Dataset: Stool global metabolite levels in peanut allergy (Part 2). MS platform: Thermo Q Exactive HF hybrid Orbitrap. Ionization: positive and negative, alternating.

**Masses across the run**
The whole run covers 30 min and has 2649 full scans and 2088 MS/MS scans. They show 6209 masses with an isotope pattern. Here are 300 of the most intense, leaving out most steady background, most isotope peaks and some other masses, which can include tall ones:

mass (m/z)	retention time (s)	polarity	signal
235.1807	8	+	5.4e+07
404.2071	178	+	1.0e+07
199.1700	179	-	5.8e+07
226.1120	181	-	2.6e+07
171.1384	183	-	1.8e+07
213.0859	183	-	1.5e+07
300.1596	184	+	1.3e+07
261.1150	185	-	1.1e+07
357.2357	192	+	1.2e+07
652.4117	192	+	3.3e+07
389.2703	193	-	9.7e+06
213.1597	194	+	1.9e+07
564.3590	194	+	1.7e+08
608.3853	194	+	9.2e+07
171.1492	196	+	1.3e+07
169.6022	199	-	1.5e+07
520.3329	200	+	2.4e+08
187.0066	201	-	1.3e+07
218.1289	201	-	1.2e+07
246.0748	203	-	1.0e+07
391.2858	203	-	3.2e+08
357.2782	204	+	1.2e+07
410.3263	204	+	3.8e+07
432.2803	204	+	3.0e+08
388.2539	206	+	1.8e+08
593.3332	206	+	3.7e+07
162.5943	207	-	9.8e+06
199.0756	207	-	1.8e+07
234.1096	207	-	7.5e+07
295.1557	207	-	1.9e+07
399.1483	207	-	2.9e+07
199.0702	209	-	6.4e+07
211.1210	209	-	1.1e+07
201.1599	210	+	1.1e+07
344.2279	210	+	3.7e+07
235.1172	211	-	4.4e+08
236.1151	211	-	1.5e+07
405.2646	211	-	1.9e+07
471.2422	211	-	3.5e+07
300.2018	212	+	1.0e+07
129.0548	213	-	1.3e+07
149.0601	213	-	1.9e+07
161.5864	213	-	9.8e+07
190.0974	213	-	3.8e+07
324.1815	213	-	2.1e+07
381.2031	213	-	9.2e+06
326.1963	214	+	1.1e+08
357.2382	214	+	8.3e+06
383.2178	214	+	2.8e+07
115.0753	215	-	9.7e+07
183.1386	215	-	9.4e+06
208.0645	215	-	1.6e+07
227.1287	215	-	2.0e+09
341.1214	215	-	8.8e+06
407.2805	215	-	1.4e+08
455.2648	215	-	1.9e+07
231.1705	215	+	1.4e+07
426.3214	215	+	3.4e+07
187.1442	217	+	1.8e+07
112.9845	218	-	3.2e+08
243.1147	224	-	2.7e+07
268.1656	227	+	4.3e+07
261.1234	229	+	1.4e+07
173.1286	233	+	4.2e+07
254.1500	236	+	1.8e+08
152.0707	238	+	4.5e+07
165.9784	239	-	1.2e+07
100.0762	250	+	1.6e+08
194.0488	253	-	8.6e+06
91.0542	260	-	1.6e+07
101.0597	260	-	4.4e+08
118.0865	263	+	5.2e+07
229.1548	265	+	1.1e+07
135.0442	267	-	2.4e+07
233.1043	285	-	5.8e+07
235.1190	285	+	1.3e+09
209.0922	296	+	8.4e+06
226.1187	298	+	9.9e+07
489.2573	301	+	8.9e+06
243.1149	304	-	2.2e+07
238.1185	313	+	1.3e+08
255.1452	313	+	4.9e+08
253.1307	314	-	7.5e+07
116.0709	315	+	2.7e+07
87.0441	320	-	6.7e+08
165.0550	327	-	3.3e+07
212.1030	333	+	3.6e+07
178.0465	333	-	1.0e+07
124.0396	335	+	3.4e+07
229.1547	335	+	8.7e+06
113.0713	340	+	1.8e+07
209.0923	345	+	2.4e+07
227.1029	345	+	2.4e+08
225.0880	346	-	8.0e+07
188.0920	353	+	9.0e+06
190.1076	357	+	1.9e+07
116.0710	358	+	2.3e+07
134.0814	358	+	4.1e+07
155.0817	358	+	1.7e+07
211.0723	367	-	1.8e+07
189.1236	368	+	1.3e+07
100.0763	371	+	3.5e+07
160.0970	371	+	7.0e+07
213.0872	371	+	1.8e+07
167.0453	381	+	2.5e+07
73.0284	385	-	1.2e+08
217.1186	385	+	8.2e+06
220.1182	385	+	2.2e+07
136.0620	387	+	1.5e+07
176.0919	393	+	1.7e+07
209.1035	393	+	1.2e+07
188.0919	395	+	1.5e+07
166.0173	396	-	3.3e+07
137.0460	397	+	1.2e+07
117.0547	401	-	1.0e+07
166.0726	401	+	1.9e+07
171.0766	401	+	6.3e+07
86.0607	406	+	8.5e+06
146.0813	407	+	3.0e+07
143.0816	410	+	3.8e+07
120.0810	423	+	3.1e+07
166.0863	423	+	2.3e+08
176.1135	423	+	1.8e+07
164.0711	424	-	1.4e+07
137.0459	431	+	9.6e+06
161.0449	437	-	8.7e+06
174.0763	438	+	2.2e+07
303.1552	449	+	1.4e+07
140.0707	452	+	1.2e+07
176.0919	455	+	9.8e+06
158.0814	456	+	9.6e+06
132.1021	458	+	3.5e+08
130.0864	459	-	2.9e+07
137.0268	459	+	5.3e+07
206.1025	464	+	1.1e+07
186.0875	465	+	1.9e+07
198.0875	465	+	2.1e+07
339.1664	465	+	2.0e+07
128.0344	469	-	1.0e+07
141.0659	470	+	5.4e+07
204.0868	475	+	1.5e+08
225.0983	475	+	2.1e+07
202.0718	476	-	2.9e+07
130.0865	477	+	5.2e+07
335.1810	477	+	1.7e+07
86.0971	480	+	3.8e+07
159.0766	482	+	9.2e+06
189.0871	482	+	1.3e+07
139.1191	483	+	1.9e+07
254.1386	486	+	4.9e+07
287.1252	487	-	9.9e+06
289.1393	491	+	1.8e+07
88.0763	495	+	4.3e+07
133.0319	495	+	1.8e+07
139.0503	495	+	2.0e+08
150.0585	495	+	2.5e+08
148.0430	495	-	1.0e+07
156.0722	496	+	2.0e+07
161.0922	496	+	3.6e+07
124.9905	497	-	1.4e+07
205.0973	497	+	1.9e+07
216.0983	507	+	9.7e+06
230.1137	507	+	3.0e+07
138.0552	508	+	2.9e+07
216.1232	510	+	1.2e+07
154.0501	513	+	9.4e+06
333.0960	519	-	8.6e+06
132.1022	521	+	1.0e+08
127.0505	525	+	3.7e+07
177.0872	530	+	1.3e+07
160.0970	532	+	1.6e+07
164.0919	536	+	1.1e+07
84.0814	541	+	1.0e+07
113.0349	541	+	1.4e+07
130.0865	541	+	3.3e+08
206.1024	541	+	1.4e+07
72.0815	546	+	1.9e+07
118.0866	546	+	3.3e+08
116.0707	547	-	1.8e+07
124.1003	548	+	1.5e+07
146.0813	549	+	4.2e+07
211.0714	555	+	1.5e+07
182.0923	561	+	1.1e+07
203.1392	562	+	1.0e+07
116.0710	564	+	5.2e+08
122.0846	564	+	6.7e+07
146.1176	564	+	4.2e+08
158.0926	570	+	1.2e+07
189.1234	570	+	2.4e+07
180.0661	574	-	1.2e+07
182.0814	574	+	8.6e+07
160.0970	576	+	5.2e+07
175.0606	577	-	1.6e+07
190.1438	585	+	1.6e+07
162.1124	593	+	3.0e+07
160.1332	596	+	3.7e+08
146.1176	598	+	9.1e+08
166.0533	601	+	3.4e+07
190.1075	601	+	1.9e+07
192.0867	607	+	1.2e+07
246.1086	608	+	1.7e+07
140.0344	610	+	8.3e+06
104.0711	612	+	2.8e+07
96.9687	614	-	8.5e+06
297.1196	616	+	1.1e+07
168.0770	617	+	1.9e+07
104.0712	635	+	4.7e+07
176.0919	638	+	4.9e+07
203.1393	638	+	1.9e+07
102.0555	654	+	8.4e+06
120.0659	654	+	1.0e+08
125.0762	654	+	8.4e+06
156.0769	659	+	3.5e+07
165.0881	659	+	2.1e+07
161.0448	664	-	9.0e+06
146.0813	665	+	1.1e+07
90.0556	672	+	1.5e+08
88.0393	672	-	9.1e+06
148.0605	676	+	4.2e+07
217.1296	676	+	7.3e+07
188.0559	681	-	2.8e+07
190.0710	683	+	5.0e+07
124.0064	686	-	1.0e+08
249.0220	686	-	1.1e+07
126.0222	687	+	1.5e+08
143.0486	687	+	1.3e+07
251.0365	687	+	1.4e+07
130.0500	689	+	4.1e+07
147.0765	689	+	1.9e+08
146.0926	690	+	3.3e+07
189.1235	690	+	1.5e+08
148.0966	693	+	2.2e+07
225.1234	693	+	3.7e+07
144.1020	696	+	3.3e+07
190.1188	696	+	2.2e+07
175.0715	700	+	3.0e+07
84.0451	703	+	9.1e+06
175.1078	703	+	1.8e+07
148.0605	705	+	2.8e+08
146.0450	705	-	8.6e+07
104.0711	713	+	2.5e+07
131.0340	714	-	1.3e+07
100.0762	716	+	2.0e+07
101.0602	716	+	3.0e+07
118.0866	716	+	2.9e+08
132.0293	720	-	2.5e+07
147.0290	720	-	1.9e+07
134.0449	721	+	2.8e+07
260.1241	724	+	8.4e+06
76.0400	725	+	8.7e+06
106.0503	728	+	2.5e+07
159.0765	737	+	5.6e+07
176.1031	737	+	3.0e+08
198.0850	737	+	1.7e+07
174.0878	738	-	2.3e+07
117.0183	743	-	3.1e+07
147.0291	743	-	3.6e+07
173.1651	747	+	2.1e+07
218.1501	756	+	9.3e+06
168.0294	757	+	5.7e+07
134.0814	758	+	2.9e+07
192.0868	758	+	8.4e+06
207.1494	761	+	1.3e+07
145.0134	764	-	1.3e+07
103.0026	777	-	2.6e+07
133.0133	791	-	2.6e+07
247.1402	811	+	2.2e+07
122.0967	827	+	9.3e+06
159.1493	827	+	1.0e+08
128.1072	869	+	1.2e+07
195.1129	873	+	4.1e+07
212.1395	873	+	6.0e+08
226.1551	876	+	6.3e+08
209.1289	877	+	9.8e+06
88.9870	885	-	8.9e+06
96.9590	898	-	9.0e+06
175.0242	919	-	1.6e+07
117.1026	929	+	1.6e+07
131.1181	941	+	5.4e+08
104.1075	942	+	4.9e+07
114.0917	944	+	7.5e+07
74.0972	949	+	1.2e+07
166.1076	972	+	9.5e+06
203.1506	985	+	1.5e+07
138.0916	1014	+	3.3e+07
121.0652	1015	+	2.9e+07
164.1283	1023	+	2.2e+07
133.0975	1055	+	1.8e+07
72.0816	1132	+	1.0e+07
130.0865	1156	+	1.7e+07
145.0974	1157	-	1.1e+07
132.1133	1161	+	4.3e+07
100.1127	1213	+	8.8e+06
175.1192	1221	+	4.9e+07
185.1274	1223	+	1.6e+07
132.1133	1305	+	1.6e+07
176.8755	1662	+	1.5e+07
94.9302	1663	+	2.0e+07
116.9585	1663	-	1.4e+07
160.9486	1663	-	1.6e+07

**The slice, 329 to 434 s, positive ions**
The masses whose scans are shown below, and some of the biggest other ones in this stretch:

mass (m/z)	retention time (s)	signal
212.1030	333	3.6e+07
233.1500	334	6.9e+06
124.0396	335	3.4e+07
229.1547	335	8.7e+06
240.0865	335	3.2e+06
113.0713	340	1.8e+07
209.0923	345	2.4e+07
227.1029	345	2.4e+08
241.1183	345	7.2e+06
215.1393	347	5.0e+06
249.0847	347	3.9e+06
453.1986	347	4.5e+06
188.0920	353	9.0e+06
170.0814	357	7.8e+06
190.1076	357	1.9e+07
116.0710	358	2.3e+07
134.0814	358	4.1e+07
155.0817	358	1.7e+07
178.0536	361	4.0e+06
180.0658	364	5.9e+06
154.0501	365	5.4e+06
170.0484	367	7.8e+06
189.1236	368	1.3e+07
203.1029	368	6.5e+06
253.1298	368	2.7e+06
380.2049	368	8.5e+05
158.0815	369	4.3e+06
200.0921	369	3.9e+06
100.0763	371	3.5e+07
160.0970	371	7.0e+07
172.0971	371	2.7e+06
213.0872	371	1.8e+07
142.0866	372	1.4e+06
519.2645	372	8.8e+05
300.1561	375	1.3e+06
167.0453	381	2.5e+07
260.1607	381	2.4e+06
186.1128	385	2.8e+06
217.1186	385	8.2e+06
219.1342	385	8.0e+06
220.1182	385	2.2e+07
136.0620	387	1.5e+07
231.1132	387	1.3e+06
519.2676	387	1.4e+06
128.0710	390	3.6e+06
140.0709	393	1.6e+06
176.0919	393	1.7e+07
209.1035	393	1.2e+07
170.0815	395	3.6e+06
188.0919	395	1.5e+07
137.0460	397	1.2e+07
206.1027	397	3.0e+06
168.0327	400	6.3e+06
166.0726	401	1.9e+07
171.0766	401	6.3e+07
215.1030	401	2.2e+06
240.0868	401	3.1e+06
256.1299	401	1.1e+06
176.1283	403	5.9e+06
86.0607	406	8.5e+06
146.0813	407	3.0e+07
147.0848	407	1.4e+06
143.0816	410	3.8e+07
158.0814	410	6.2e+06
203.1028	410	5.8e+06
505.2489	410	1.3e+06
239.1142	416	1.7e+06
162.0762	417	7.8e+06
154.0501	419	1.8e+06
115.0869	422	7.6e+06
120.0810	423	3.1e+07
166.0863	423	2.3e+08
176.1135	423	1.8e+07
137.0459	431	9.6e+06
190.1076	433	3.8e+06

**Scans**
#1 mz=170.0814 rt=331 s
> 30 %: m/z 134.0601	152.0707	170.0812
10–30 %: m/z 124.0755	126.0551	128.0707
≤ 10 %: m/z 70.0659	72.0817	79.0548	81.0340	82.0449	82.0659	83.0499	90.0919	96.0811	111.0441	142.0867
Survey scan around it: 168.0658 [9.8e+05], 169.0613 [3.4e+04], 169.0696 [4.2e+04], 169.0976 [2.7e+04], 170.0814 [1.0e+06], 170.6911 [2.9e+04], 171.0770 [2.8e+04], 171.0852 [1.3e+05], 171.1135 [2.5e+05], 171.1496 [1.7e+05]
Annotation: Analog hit: Ginkgotoxin | COCc1c(CO)cnc(C)c1O | [M+H]+ | delta -14.0157 | -CH2. Ion C8H12NO3+, neutral C8H11NO3. The formula is firmer than the structure.
Fragment ions: m/z 170.0812 C8H12NO3+ precursor; m/z 152.0707 C8H10NO2+; m/z 134.0601 C8H8NO+; m/z 124.0755 C7H10NO+; m/z 96.0811 C6H10N+; m/z 82.0659 C5H8N+; m/z 81.0340 C5H5O+; m/z 79.0548 C6H7+

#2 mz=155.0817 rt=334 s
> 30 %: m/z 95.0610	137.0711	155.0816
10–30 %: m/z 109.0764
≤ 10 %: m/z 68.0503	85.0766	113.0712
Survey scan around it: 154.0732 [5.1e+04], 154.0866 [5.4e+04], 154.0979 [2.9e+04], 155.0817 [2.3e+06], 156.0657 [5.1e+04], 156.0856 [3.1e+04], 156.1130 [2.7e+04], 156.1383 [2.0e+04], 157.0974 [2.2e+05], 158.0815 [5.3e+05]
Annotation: Likely formula C7H10N2O2 ([M+H]+, ion C7H11N2O2+). Estimated probability 0.99.
Fragment ions: m/z 155.0816 C7H11N2O2+ precursor; m/z 137.0711 C7H9N2O+; m/z 113.0712 C5H9N2O+; m/z 109.0764 C6H9N2+; m/z 95.0610 C5H7N2+
Ranked candidates for C7H10N2O2 [M+H]+: 3-(1-methylimidazol-4-yl)propanoic acid, Cn1cnc(CCC(=O)O)c1 23%; other 77%

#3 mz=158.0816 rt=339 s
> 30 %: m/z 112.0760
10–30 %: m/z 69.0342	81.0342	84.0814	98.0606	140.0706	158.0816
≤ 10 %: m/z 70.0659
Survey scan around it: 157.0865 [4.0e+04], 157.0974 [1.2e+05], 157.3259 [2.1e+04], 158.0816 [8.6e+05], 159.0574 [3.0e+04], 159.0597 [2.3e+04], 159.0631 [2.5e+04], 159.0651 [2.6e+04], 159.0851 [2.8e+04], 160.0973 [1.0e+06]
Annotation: Likely formula C7H11NO3 ([M+H]+, ion C7H12NO3+). Estimated probability 0.96.
Fragment ions: m/z 158.0816 C7H12NO3+ precursor; m/z 140.0706 C7H10NO2+; m/z 112.0760 C6H10NO+; m/z 98.0606 C5H8NO+; m/z 84.0814 C5H10N+; m/z 81.0342 C5H5O+; m/z 70.0659 C4H8N+; m/z 69.0342 C4H5O+
Ranked candidates for C7H11NO3 [M+H]+: N-acetylproline, CC(=O)N1CCCC1C(=O)O 16%; 1-(2-oxoethyl)pyrrolidine-2-carboxylic acid, O=CCN1CCCC1C(=O)O 7%; other 77%

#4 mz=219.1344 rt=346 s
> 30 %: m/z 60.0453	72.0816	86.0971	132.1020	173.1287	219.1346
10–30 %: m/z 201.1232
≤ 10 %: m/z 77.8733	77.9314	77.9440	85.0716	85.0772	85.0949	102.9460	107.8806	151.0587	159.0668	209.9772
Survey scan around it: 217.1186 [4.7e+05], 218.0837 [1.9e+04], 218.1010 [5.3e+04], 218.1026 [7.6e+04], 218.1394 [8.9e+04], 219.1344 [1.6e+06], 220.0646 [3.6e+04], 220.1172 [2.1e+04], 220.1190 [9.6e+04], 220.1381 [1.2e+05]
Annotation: C9H18N2O4, seen as [M+H]+. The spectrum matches Serylleucine, CC(C)CC(NC(=O)C(N)CO)C(=O)O (MSI level 2). Alternative with the same formula: Ser-Ile (CCC(C)C(NC(=O)C(N)CO)C(=O)O). Compound class: Organic acids and derivatives / Carboxylic acids and derivatives.
Fragment ions: m/z 219.1346 C9H19N2O4+ precursor; m/z 201.1232 C9H17N2O3+; m/z 173.1287 C8H17N2O2+; m/z 132.1020 C6H14NO2+; m/z 86.0971 C5H12N+; m/z 72.0816 C4H10N+; m/z 60.0453 C2H6NO+

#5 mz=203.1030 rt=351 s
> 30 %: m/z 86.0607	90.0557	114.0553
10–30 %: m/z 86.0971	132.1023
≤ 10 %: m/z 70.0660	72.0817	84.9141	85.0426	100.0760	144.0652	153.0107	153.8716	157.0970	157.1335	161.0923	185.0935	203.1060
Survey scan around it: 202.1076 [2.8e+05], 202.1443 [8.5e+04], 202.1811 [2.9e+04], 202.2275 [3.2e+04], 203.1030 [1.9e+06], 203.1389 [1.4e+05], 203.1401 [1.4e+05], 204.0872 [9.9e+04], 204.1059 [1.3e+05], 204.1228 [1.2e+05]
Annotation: Likely formula C8H14N2O4 ([M+H]+, ion C8H15N2O4+). Estimated probability 0.96. Likely class: Carboxylic acids and derivatives.
Fragment ions: m/z 132.1023 C6H14NO2+; m/z 114.0553 C5H8NO2+; m/z 90.0557 C3H8NO2+; m/z 86.0971 C5H12N+; m/z 86.0607 C4H8NO+; m/z 72.0817 C4H10N+
Ranked candidates for C8H14N2O4 [M+H]+: 2-[[(2S)-2-acetamidopropanoyl]amino]propanoic acid, CC(=O)NC(C)C(=O)NC(C)C(=O)O 51%; other 49%

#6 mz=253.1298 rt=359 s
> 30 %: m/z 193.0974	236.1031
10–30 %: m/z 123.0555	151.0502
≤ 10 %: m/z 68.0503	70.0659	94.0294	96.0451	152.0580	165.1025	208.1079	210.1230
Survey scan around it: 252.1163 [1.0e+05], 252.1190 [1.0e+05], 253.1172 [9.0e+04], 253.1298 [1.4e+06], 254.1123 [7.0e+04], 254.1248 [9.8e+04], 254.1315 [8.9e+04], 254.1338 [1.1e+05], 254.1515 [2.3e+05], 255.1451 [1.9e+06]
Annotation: The ion is C11H17N4O3+. Another ion of the same compound would help confirm this. Estimated probability 0.98.
Fragment ions: m/z 236.1031 C11H14N3O3+; m/z 208.1079 C10H14N3O2+; m/z 193.0974 C10H13N2O2+; m/z 165.1025 C9H13N2O+; m/z 151.0502 C7H7N2O2+; m/z 123.0555 C6H7N2O+; m/z 70.0659 C4H8N+; m/z 68.0503 C4H6N+

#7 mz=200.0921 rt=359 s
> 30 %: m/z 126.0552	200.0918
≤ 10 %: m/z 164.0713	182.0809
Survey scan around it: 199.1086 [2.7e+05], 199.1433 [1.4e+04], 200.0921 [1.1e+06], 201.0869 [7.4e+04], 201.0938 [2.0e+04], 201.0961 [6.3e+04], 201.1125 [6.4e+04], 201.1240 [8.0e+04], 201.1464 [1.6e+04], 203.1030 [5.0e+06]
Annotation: Likely formula C9H13NO4 ([M+H]+, ion C9H14NO4+). Estimated probability 0.70.
Fragment ions: m/z 200.0918 C9H14NO4+ precursor; m/z 182.0809 C9H12NO3+; m/z 126.0552 C6H8NO2+

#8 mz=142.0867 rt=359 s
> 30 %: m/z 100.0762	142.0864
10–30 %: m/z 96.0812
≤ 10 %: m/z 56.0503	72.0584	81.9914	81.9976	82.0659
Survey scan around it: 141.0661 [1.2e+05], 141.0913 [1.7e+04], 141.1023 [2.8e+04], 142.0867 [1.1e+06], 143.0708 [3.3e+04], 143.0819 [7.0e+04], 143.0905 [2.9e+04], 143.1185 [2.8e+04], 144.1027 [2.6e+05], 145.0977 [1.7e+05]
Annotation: Likely formula C7H11NO2 ([M+H]+, ion C7H12NO2+). Estimated probability 0.82.
Fragment ions: m/z 142.0864 C7H12NO2+ precursor; m/z 100.0762 C5H10NO+; m/z 96.0812 C6H10N+; m/z 56.0503 C3H6N+

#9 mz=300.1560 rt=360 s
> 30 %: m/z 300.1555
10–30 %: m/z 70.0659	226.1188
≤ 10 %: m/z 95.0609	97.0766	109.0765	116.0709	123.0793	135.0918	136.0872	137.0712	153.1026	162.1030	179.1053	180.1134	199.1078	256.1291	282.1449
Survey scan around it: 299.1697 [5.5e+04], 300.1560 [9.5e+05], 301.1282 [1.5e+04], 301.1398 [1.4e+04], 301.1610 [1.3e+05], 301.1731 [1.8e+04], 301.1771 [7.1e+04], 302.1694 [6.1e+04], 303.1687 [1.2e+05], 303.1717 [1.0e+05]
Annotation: Likely formula C13H21N3O5 ([M+H]+, ion C13H22N3O5+). Estimated probability 0.79. Likely class: Carboxylic acids and derivatives. A better scan would help confirm this.
Fragment ions: m/z 300.1555 C13H22N3O5+ precursor; m/z 282.1449 C13H20N3O4+; m/z 256.1291 C11H18N3O4+; m/z 226.1188 C10H16N3O3+; m/z 199.1078 C9H15N2O3+; m/z 180.1134 C9H14N3O+; m/z 162.1030 C9H12N3+; m/z 153.1026 C8H13N2O+; m/z 137.0712 C7H9N2O+; m/z 136.0872 C7H10N3+; m/z 135.0918 C8H11N2+; m/z 123.0793 C6H9N3+•; m/z 116.0709 C5H10NO2+; m/z 109.0765 C6H9N2+; m/z 97.0766 C5H9N2+; m/z 95.0609 C5H7N2+; m/z 70.0659 C4H8N+
Ranked candidates: Thr-Thr-Pro, CC(O)C(N)C(=O)NC(C(=O)N1CCCC1C(=O)O)C(C)O as [M+H-H2O]+ 12%; CC=C(N)C(=O)NC(C(=O)N1CCCC1C(=O)O)C(C)O as [M+H]+ (in silico) 3%; other 85%

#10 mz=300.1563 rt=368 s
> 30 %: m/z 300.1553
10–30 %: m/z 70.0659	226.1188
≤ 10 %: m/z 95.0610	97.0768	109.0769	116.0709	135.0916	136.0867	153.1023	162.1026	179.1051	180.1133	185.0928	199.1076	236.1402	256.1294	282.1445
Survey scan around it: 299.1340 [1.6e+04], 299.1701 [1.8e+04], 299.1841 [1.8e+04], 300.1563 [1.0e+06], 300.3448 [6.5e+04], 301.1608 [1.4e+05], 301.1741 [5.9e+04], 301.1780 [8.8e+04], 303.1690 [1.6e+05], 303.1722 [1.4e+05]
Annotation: Likely formula C13H21N3O5 ([M+H]+, ion C13H22N3O5+). Estimated probability 0.80. Likely class: Carboxylic acids and derivatives. A better scan would help confirm this.
Fragment ions: m/z 300.1553 C13H22N3O5+ precursor; m/z 282.1445 C13H20N3O4+; m/z 256.1294 C11H18N3O4+; m/z 236.1402 C12H18N3O2+; m/z 226.1188 C10H16N3O3+; m/z 199.1076 C9H15N2O3+; m/z 185.0928 C8H13N2O3+; m/z 180.1133 C9H14N3O+; m/z 179.1051 C9H13N3O+•; m/z 162.1026 C9H12N3+; m/z 153.1023 C8H13N2O+; m/z 136.0867 C7H10N3+; m/z 135.0916 C8H11N2+; m/z 116.0709 C5H10NO2+; m/z 109.0769 C6H9N2+; m/z 97.0768 C5H9N2+; m/z 95.0610 C5H7N2+; m/z 70.0659 C4H8N+
Ranked candidates: Thr-Thr-Pro, CC(O)C(N)C(=O)NC(C(=O)N1CCCC1C(=O)O)C(C)O as [M+H-H2O]+ 12%; CC=C(N)C(=O)NC(C(=O)N1CCCC1C(=O)O)C(C)O as [M+H]+ (in silico) 3%; other 85%

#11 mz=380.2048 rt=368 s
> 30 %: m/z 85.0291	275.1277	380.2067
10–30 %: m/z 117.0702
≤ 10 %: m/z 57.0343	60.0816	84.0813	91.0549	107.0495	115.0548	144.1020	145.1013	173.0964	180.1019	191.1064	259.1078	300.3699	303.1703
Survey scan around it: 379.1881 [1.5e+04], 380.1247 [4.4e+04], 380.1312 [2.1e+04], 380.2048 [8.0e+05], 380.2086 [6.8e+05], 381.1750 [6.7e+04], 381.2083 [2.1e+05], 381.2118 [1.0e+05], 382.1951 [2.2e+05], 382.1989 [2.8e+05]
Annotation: Likely formula C20H29NO6 ([M+H]+, ion C20H30NO6+). Estimated probability 0.94. Likely class: Fatty Acyls.
Fragment ions: m/z 380.2067 C20H30NO6+ precursor; m/z 275.1277 C16H19O4+; m/z 191.1064 C12H15O2+; m/z 180.1019 C10H14NO2+; m/z 173.0964 C12H13O+; m/z 145.1013 C11H13+; m/z 144.1020 C7H14NO2+; m/z 117.0702 C9H9+; m/z 107.0495 C7H7O+; m/z 91.0549 C7H7+; m/z 85.0291 C4H5O2+; m/z 60.0816 C3H10N+; m/z 57.0343 C3H5O+
Ranked candidates for C20H29NO6 [M+H]+: CC(Cc1ccc(C(C)C(=O)O)cc1)C(=O)OC(CC(=O)[O-])C[N+](C)(C)C (in silico) 18%; other 82%

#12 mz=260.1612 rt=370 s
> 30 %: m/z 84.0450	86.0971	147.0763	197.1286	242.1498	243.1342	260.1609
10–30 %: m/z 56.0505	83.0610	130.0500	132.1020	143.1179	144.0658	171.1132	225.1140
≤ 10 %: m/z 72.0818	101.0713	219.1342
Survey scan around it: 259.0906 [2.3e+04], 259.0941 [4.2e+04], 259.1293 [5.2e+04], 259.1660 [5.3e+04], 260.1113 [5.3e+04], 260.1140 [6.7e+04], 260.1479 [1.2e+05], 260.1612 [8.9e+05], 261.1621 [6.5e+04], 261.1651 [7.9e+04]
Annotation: Likely formula C11H21N3O4 ([M+H]+, ion C11H22N3O4+). Estimated probability 0.95. Likely class: Carboxylic acids and derivatives.
Fragment ions: m/z 260.1609 C11H22N3O4+ precursor; m/z 243.1342 C11H19N2O4+; m/z 242.1498 C11H20N3O3+; m/z 219.1342 C9H19N2O4+; m/z 197.1286 C10H17N2O2+; m/z 171.1132 C8H15N2O2+; m/z 147.0763 C5H11N2O3+; m/z 144.0658 C6H10NO3+; m/z 143.1179 C7H15N2O+; m/z 132.1020 C6H14NO2+; m/z 130.0500 C5H8NO3+; m/z 101.0713 C4H9N2O+; m/z 86.0971 C5H12N+; m/z 84.0450 C4H6NO+; m/z 83.0610 C4H7N2+; m/z 72.0818 C4H10N+; m/z 56.0505 C3H6N+
Ranked candidates for C11H21N3O4 [M+H]+: Gln-Ile, CCC(C)C(NC(=O)C(N)CCC(N)=O)C(=O)O 13%; Gln-Leu, CC(C)CC(NC(=O)C(N)CCC(N)=O)C(=O)O 4%; other 83%

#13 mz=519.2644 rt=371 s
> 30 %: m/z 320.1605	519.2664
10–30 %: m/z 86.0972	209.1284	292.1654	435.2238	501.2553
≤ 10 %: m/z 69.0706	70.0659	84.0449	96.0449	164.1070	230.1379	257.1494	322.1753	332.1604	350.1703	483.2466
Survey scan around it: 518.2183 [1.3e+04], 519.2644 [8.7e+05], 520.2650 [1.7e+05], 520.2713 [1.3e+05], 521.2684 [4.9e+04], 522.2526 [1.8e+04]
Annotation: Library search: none. Formula candidates: C26H39N4O5S+, score 0.16; C20H40N4NaO10+, score 0.12. Losses from the precursor: H2O to 501.2553. Fragments with one fitting formula: 96.0449 C5H6NO+, 86.0972 C5H12N+, 84.0449 C4H6NO+, 70.0659 C4H8N+, 69.0706 C5H9+. Often a marker: 86.0972 (leucine or isoleucine immonium), 84.0449 (glutamate or glutamine fragment), 70.0659 (proline immonium); isomers are possible.

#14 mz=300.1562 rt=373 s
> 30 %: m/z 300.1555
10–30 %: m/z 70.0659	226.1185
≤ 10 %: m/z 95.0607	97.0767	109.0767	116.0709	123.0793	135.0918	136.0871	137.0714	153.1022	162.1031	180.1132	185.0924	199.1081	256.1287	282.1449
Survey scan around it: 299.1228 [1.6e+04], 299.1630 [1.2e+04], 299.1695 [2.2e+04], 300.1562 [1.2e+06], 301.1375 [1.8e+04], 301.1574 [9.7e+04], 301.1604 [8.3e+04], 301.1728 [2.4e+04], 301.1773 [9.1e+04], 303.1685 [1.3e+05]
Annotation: Likely formula C13H21N3O5 ([M+H]+, ion C13H22N3O5+). Estimated probability 0.80. Likely class: Carboxylic acids and derivatives. A better scan would help confirm this.
Fragment ions: m/z 300.1555 C13H22N3O5+ precursor; m/z 282.1449 C13H20N3O4+; m/z 256.1287 C11H18N3O4+; m/z 226.1185 C10H16N3O3+; m/z 199.1081 C9H15N2O3+; m/z 185.0924 C8H13N2O3+; m/z 180.1132 C9H14N3O+; m/z 162.1031 C9H12N3+; m/z 153.1022 C8H13N2O+; m/z 137.0714 C7H9N2O+; m/z 136.0871 C7H10N3+; m/z 135.0918 C8H11N2+; m/z 123.0793 C6H9N3+•; m/z 116.0709 C5H10NO2+; m/z 109.0767 C6H9N2+; m/z 97.0767 C5H9N2+; m/z 95.0607 C5H7N2+; m/z 70.0659 C4H8N+
Ranked candidates: Thr-Thr-Pro, CC(O)C(N)C(=O)NC(C(=O)N1CCCC1C(=O)O)C(C)O as [M+H-H2O]+ 12%; CC=C(N)C(=O)NC(C(=O)N1CCCC1C(=O)O)C(C)O as [M+H]+ (in silico) 3%; other 85%

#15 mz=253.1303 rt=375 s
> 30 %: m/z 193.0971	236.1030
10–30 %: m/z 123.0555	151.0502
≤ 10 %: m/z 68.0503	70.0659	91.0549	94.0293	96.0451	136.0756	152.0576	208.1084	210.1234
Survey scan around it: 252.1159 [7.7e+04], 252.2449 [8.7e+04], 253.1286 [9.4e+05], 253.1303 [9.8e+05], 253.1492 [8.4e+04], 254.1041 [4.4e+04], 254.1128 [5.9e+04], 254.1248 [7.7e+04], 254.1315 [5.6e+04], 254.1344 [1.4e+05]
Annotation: Tentative composition C11H17N4O3+. The call may need more than this one scan. Estimated probability 0.64. The spectrum may be mixed.
Fragment ions: m/z 236.1030 C11H14N3O3+; m/z 208.1084 C10H14N3O2+; m/z 193.0971 C10H13N2O2+; m/z 151.0502 C7H7N2O2+; m/z 136.0756 C8H10NO+; m/z 123.0555 C6H7N2O+; m/z 70.0659 C4H8N+; m/z 68.0503 C4H6N+
Ranked candidates for C11H16N4O3 [M+H]+: Histidylproline, NC(Cc1c[nH]cn1)C(=O)N1CCCC1C(=O)O 12%; other 88%

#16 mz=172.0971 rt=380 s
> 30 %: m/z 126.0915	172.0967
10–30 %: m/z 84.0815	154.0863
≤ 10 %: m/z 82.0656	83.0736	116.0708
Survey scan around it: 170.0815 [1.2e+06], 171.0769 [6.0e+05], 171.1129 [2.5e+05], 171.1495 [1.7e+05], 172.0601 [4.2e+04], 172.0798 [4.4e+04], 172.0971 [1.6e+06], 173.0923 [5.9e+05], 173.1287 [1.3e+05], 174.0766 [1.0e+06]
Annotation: Likely formula C8H13NO3 ([M+H]+, ion C8H14NO3+). Estimated probability 0.96.
Fragment ions: m/z 172.0967 C8H14NO3+ precursor; m/z 154.0863 C8H12NO2+; m/z 126.0915 C7H12NO+; m/z 84.0815 C5H10N+; m/z 82.0656 C5H8N+

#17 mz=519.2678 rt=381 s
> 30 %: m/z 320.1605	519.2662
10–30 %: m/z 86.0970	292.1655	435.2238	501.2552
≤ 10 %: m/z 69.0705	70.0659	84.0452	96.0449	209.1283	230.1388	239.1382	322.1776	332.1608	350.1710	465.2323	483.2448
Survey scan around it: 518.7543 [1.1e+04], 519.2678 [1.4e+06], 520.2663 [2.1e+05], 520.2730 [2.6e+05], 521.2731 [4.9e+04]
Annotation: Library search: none. No formula scored well. Fragments with one fitting formula: 96.0449 C5H6NO+, 86.0970 C5H12N+, 84.0452 C4H6NO+, 70.0659 C4H8N+, 69.0705 C5H9+. Often a marker: 86.0970 (leucine or isoleucine immonium), 84.0452 (glutamate or glutamine fragment), 70.0659 (proline immonium); isomers are possible.

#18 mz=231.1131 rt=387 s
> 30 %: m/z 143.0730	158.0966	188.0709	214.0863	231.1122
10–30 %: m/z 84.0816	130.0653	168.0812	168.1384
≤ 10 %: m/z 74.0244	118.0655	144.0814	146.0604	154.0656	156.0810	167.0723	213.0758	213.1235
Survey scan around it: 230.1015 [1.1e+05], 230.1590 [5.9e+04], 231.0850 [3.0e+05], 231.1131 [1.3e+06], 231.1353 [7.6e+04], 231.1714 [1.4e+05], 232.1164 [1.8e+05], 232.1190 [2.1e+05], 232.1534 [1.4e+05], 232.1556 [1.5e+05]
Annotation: Neutral formula C13H14N2O2 ([M+H]+); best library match Tetrahydroharman-3-carboxylic acid, SMILES CC1NC(C(=O)O)Cc2c1[nH]c1ccccc21. Compound class: Harmala alkaloids.
Fragment ions: m/z 231.1122 C13H15N2O2+ precursor; m/z 214.0863 C13H12NO2+; m/z 188.0709 C11H10NO2+; m/z 168.0812 C12H10N+; m/z 158.0966 C11H12N+; m/z 156.0810 C11H10N+; m/z 154.0656 C11H8N+; m/z 146.0604 C9H8NO+; m/z 144.0814 C10H10N+; m/z 143.0730 C10H9N+•; m/z 130.0653 C9H8N+ indolylmethyl (quinolinium); m/z 118.0655 C8H8N+; m/z 74.0244 C2H4NO2+

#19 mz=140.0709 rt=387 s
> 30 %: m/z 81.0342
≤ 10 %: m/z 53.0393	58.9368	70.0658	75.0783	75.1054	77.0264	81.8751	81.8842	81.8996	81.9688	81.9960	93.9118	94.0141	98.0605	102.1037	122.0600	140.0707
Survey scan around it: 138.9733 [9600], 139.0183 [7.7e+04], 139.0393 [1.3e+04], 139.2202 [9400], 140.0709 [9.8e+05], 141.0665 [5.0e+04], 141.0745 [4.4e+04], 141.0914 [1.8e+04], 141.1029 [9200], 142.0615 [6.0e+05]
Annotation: The ion is C7H10NO2+. Estimated probability 1.00.
Fragment ions: m/z 140.0707 C7H10NO2+ precursor; m/z 98.0605 C5H8NO+; m/z 81.0342 C5H5O+; m/z 53.0393 C4H5+

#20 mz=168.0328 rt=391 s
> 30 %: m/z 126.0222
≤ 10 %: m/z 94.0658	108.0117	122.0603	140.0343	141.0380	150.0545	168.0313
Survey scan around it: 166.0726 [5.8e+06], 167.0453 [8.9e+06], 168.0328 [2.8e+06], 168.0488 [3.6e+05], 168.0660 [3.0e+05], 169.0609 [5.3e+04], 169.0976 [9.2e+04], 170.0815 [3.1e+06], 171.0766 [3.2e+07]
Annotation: [M+H]+ of C4H9NO4S; best candidate, uncertain: N-Acetyltaurine, CC(=O)NCCS(=O)(=O)O. Estimated probability 0.66.
Fragment ions: m/z 168.0313 C4H10NO4S+ precursor; m/z 126.0222 C2H8NO3S+; m/z 108.0117 C2H6NO2S+
Ranked candidates for C4H9NO4S [M+H]+: N-Acetyltaurine, CC(=O)NCCS(=O)(=O)O 66%; other 34%

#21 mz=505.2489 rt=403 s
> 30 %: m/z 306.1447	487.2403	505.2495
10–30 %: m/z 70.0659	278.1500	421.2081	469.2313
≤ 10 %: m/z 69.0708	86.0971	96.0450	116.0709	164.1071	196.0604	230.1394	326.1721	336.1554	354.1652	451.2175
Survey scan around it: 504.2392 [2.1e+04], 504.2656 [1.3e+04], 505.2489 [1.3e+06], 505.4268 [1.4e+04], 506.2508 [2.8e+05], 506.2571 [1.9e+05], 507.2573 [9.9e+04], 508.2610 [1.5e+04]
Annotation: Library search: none. Formula candidates: C25H37N4O5S+, score 0.35; C19H38N4NaO10+, score 0.15. Losses from the precursor: H2O to 487.2403, 3 H2O to 451.2175. Fragments with one fitting formula: 116.0709 C5H10NO2+, 96.0450 C5H6NO+, 86.0971 C5H12N+, 70.0659 C4H8N+. Often a marker: 86.0971 (leucine or isoleucine immonium), 70.0659 (proline immonium); isomers are possible.

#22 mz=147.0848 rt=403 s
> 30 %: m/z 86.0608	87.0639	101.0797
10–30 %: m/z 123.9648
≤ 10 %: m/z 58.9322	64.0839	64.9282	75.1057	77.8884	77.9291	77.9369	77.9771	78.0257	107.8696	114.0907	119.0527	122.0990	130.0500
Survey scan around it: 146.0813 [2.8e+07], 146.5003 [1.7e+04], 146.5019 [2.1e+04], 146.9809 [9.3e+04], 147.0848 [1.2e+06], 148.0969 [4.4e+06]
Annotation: Tentative composition C6H12NO3+. The selected precursor is its M+1 isotope peak.

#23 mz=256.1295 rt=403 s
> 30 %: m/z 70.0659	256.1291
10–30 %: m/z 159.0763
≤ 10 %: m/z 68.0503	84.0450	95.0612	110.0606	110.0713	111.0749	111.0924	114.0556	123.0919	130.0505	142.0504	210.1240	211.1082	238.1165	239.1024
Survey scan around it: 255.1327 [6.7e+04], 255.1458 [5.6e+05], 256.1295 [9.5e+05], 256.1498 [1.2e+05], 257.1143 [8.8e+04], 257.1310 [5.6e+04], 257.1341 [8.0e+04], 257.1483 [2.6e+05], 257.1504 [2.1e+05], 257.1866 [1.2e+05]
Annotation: Likely formula C9H14N2O4 ([M+CH3CN+H]+, ion C11H18N3O4+). Another ion of the same compound would help confirm this. Estimated probability 0.84.
Fragment ions: m/z 256.1291 C11H18N3O4+ precursor; m/z 239.1024 C11H15N2O4+; m/z 211.1082 C10H15N2O3+; m/z 159.0763 C6H11N2O3+; m/z 142.0504 C6H8NO3+; m/z 130.0505 C5H8NO3+; m/z 114.0556 C5H8NO2+; m/z 111.0924 C6H11N2+; m/z 110.0713 C5H8N3+; m/z 110.0606 C6H8NO+; m/z 84.0450 C4H6NO+; m/z 70.0659 C4H8N+; m/z 68.0503 C4H6N+

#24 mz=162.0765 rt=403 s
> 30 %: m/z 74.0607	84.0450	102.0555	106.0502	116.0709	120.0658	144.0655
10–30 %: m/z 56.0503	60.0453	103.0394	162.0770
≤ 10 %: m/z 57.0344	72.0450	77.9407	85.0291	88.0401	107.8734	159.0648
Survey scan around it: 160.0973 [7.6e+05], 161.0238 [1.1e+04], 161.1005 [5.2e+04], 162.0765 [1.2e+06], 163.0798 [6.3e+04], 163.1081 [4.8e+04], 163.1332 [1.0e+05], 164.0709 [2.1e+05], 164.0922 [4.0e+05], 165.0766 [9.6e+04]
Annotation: Likely formula C6H11NO4 ([M+H]+, ion C6H12NO4+). Estimated probability 0.94. Likely class: Carboxylic acids and derivatives.
Fragment ions: m/z 162.0770 C6H12NO4+ precursor; m/z 144.0655 C6H10NO3+; m/z 120.0658 C4H10NO3+; m/z 116.0709 C5H10NO2+; m/z 106.0502 C3H8NO3+; m/z 103.0394 C4H7O3+; m/z 102.0555 C4H8NO2+; m/z 88.0401 C3H6NO2+; m/z 85.0291 C4H5O2+; m/z 84.0450 C4H6NO+; m/z 74.0607 C3H8NO+; m/z 60.0453 C2H6NO+; m/z 57.0344 C3H5O+; m/z 56.0503 C3H6N+
Ranked candidates for C6H11NO4 [M+H]+: Glutamic acid gamma methyl ester, COC(=O)CCC(N)C(=O)O 7%; N-acetyl-threonine, CC(=O)NC(C(=O)O)C(C)O 5%; O-acetyl-threonine, CC(=O)OC(C)C(N)C(=O)O 5%; other 83%

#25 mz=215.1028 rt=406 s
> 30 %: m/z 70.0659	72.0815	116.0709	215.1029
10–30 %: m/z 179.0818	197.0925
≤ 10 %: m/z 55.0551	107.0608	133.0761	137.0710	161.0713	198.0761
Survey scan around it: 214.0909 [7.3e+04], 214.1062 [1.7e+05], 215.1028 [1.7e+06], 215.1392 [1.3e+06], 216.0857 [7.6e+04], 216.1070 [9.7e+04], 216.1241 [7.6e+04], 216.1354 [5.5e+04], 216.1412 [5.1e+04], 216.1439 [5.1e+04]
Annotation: Likely formula C9H14N2O4 ([M+H]+, ion C9H15N2O4+). Estimated probability 0.93.
Fragment ions: m/z 215.1029 C9H15N2O4+ precursor; m/z 197.0925 C9H13N2O3+; m/z 179.0818 C9H11N2O2+; m/z 161.0713 C9H9N2O+; m/z 137.0710 C7H9N2O+; m/z 133.0761 C8H9N2+; m/z 116.0709 C5H10NO2+; m/z 107.0608 C6H7N2+; m/z 72.0815 C4H10N+; m/z 70.0659 C4H8N+; m/z 55.0551 C4H7+

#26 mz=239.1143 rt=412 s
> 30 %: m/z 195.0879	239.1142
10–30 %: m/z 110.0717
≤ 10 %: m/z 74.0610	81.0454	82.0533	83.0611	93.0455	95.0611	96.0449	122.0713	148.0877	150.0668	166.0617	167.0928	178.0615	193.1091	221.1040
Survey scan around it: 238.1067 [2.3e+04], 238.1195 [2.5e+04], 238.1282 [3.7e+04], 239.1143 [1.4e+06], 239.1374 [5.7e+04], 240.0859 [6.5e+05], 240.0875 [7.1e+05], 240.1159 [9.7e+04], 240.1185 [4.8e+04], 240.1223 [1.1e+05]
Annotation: Likely formula C10H14N4O3 ([M+H]+, ion C10H15N4O3+). Estimated probability 0.84. Likely class: Carboxylic acids and derivatives.
Fragment ions: m/z 239.1142 C10H15N4O3+ precursor; m/z 221.1040 C10H13N4O2+; m/z 195.0879 C8H11N4O2+; m/z 193.1091 C9H13N4O+; m/z 178.0615 C8H8N3O2+; m/z 167.0928 C7H11N4O+; m/z 166.0617 C7H8N3O2+; m/z 150.0668 C7H8N3O+; m/z 122.0713 C6H8N3+; m/z 110.0717 C5H8N3+; m/z 95.0611 C5H7N2+; m/z 93.0455 C5H5N2+; m/z 83.0611 C4H7N2+; m/z 81.0454 C4H5N2+
Ranked candidates: CC(O)C1NC(=O)C(Cc2cnc[nH]2)NC1=O as [M+H]+ (in silico) 13%; Thr-His, CC(O)C(N)C(=O)NC(Cc1cnc[nH]1)C(=O)O as [M+H-H2O]+ 10%; other 77%

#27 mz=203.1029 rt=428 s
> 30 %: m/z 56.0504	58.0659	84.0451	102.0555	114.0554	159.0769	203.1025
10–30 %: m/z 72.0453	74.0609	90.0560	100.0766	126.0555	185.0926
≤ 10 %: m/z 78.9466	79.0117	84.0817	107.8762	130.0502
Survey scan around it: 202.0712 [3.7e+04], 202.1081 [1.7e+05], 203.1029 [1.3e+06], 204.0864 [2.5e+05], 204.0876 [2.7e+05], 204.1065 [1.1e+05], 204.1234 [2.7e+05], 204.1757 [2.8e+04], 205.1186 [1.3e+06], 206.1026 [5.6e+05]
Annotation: The ion is C8H15N2O4+. Estimated probability 0.98. Likely class: Carboxylic acids and derivatives.
Fragment ions: m/z 203.1025 C8H15N2O4+ precursor; m/z 185.0926 C8H13N2O3+; m/z 159.0769 C6H11N2O3+; m/z 130.0502 C5H8NO3+; m/z 126.0555 C6H8NO2+; m/z 114.0554 C5H8NO2+; m/z 102.0555 C4H8NO2+; m/z 100.0766 C5H10NO+; m/z 90.0560 C3H8NO2+; m/z 84.0817 C5H10N+; m/z 84.0451 C4H6NO+; m/z 74.0609 C3H8NO+; m/z 72.0453 C3H6NO+; m/z 58.0659 C3H8N+; m/z 56.0504 C3H6N+

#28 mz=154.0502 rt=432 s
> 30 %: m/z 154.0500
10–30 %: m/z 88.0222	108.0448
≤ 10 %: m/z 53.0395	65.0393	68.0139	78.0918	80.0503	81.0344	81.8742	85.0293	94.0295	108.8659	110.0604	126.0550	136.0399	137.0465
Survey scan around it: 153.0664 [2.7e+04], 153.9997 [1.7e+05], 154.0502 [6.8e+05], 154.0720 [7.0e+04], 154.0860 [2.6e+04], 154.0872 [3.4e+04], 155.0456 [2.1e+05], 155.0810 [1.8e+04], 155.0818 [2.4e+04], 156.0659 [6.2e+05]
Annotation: Likely formula C7H7NO3 ([M+H]+, ion C7H8NO3+). Estimated probability 0.84.
Fragment ions: m/z 154.0500 C7H8NO3+ precursor; m/z 137.0465 C7H7NO2+•; m/z 136.0399 C7H6NO2+; m/z 126.0550 C6H8NO2+; m/z 110.0604 C6H8NO+; m/z 108.0448 C6H6NO+; m/z 81.0344 C5H5O+; m/z 80.0503 C5H6N+; m/z 65.0393 C5H5+; m/z 53.0395 C4H5+

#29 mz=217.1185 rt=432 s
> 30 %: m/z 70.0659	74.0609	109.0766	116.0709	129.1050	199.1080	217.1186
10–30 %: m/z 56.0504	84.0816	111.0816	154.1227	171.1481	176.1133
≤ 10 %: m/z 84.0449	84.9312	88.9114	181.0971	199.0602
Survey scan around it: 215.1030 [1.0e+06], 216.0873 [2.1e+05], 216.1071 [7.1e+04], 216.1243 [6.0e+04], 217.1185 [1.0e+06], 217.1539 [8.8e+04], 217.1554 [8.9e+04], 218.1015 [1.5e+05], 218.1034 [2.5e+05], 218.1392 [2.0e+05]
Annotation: Likely formula C9H16N2O4 ([M+H]+, ion C9H17N2O4+). Estimated probability 0.92. Likely class: Carboxylic acids and derivatives.
Fragment ions: m/z 217.1186 C9H17N2O4+ precursor; m/z 199.1080 C9H15N2O3+; m/z 116.0709 C5H10NO2+; m/z 109.0766 C6H9N2+; m/z 84.0816 C5H10N+; m/z 74.0609 C3H8NO+; m/z 70.0659 C4H8N+; m/z 56.0504 C3H6N+

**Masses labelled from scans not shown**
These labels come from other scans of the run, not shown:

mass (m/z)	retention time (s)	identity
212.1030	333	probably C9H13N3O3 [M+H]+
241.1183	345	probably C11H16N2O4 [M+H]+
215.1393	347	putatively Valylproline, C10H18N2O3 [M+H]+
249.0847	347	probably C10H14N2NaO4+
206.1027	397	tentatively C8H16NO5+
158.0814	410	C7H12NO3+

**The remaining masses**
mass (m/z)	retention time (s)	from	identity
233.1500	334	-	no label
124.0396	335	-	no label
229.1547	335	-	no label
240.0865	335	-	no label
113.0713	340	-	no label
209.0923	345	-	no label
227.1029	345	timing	probably [M+H]+ of the molecule that gives 249.0847 (C10H14N2O4)
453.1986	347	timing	probably [2M+H]+ of the molecule that gives 249.0847 (C10H14N2O4)
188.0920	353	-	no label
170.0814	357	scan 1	probably C8H11NO3 [M+H]+
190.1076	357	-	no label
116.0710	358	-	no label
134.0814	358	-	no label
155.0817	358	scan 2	probably C7H10N2O2 [M+H]+
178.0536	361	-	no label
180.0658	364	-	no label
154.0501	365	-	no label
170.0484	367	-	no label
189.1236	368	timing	probably [M+NH4]+ of the molecule that gives 172.0971 (C8H13NO3)
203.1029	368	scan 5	probably C8H14N2O4 [M+H]+
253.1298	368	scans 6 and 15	probably C11H17N4O3+
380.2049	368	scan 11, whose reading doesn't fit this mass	no label
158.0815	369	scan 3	probably C7H11NO3 [M+H]+
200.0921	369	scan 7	probably C9H13NO4 [M+H]+
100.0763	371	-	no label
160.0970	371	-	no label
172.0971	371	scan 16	probably C8H13NO3 [M+H]+
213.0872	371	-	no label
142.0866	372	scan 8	probably C7H11NO2 [M+H]+
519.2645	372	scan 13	no label
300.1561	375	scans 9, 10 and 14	probably C13H21N3O5 [M+H]+
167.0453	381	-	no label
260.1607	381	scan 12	probably C11H21N3O4 [M+H]+
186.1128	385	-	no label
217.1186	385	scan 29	probably C9H16N2O4 [M+H]+
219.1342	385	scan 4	putatively Serylleucine or an isomer, C9H18N2O4 [M+H]+
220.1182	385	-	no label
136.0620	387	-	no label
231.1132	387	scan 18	putatively Tetrahydroharman-3-carboxylic acid, C13H14N2O2 [M+H]+
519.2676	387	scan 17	no label
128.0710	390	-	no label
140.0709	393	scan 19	C7H10NO2+
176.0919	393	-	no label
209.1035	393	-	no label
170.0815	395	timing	probably [M+H-2H2O]+ of the molecule that gives 206.1027 (tentatively C8H15NO5)
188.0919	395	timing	probably [M+H-H2O]+ of the molecule that gives 206.1027 (tentatively C8H15NO5)
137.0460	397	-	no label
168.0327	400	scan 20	tentatively N-Acetyltaurine, C4H9NO4S [M+H]+
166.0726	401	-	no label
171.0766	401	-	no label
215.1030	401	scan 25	probably C9H14N2O4 [M+H]+
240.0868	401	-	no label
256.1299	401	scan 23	probably C9H14N2O4 [M+CH3CN+H]+
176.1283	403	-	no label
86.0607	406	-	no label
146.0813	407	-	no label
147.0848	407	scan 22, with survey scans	probably an isotope peak of 146.0813
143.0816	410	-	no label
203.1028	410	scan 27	C8H15N2O4+
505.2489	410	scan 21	no label
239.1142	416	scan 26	probably C10H14N4O3 [M+H]+
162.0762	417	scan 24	probably C6H11NO4 [M+H]+
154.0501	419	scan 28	probably C7H7NO3 [M+H]+
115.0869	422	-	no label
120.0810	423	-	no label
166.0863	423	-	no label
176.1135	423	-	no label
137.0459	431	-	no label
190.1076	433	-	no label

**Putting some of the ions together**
- At 347 s, 3 masses probably come from one molecule, C10H14N2O4: 249.0847 [M+Na]+, 227.1029 [M+H]+ and 453.1986 [2M+H]+.
- At 371 s, 2 masses probably come from one molecule, C8H13NO3: 172.0971 [M+H]+ and 189.1236 [M+NH4]+.
- At 397 s, 3 masses probably come from one molecule, C8H15NO5: 206.1027 [M+H]+, 188.0919 [M+H-H2O]+ and 170.0815 [M+H-2H2O]+.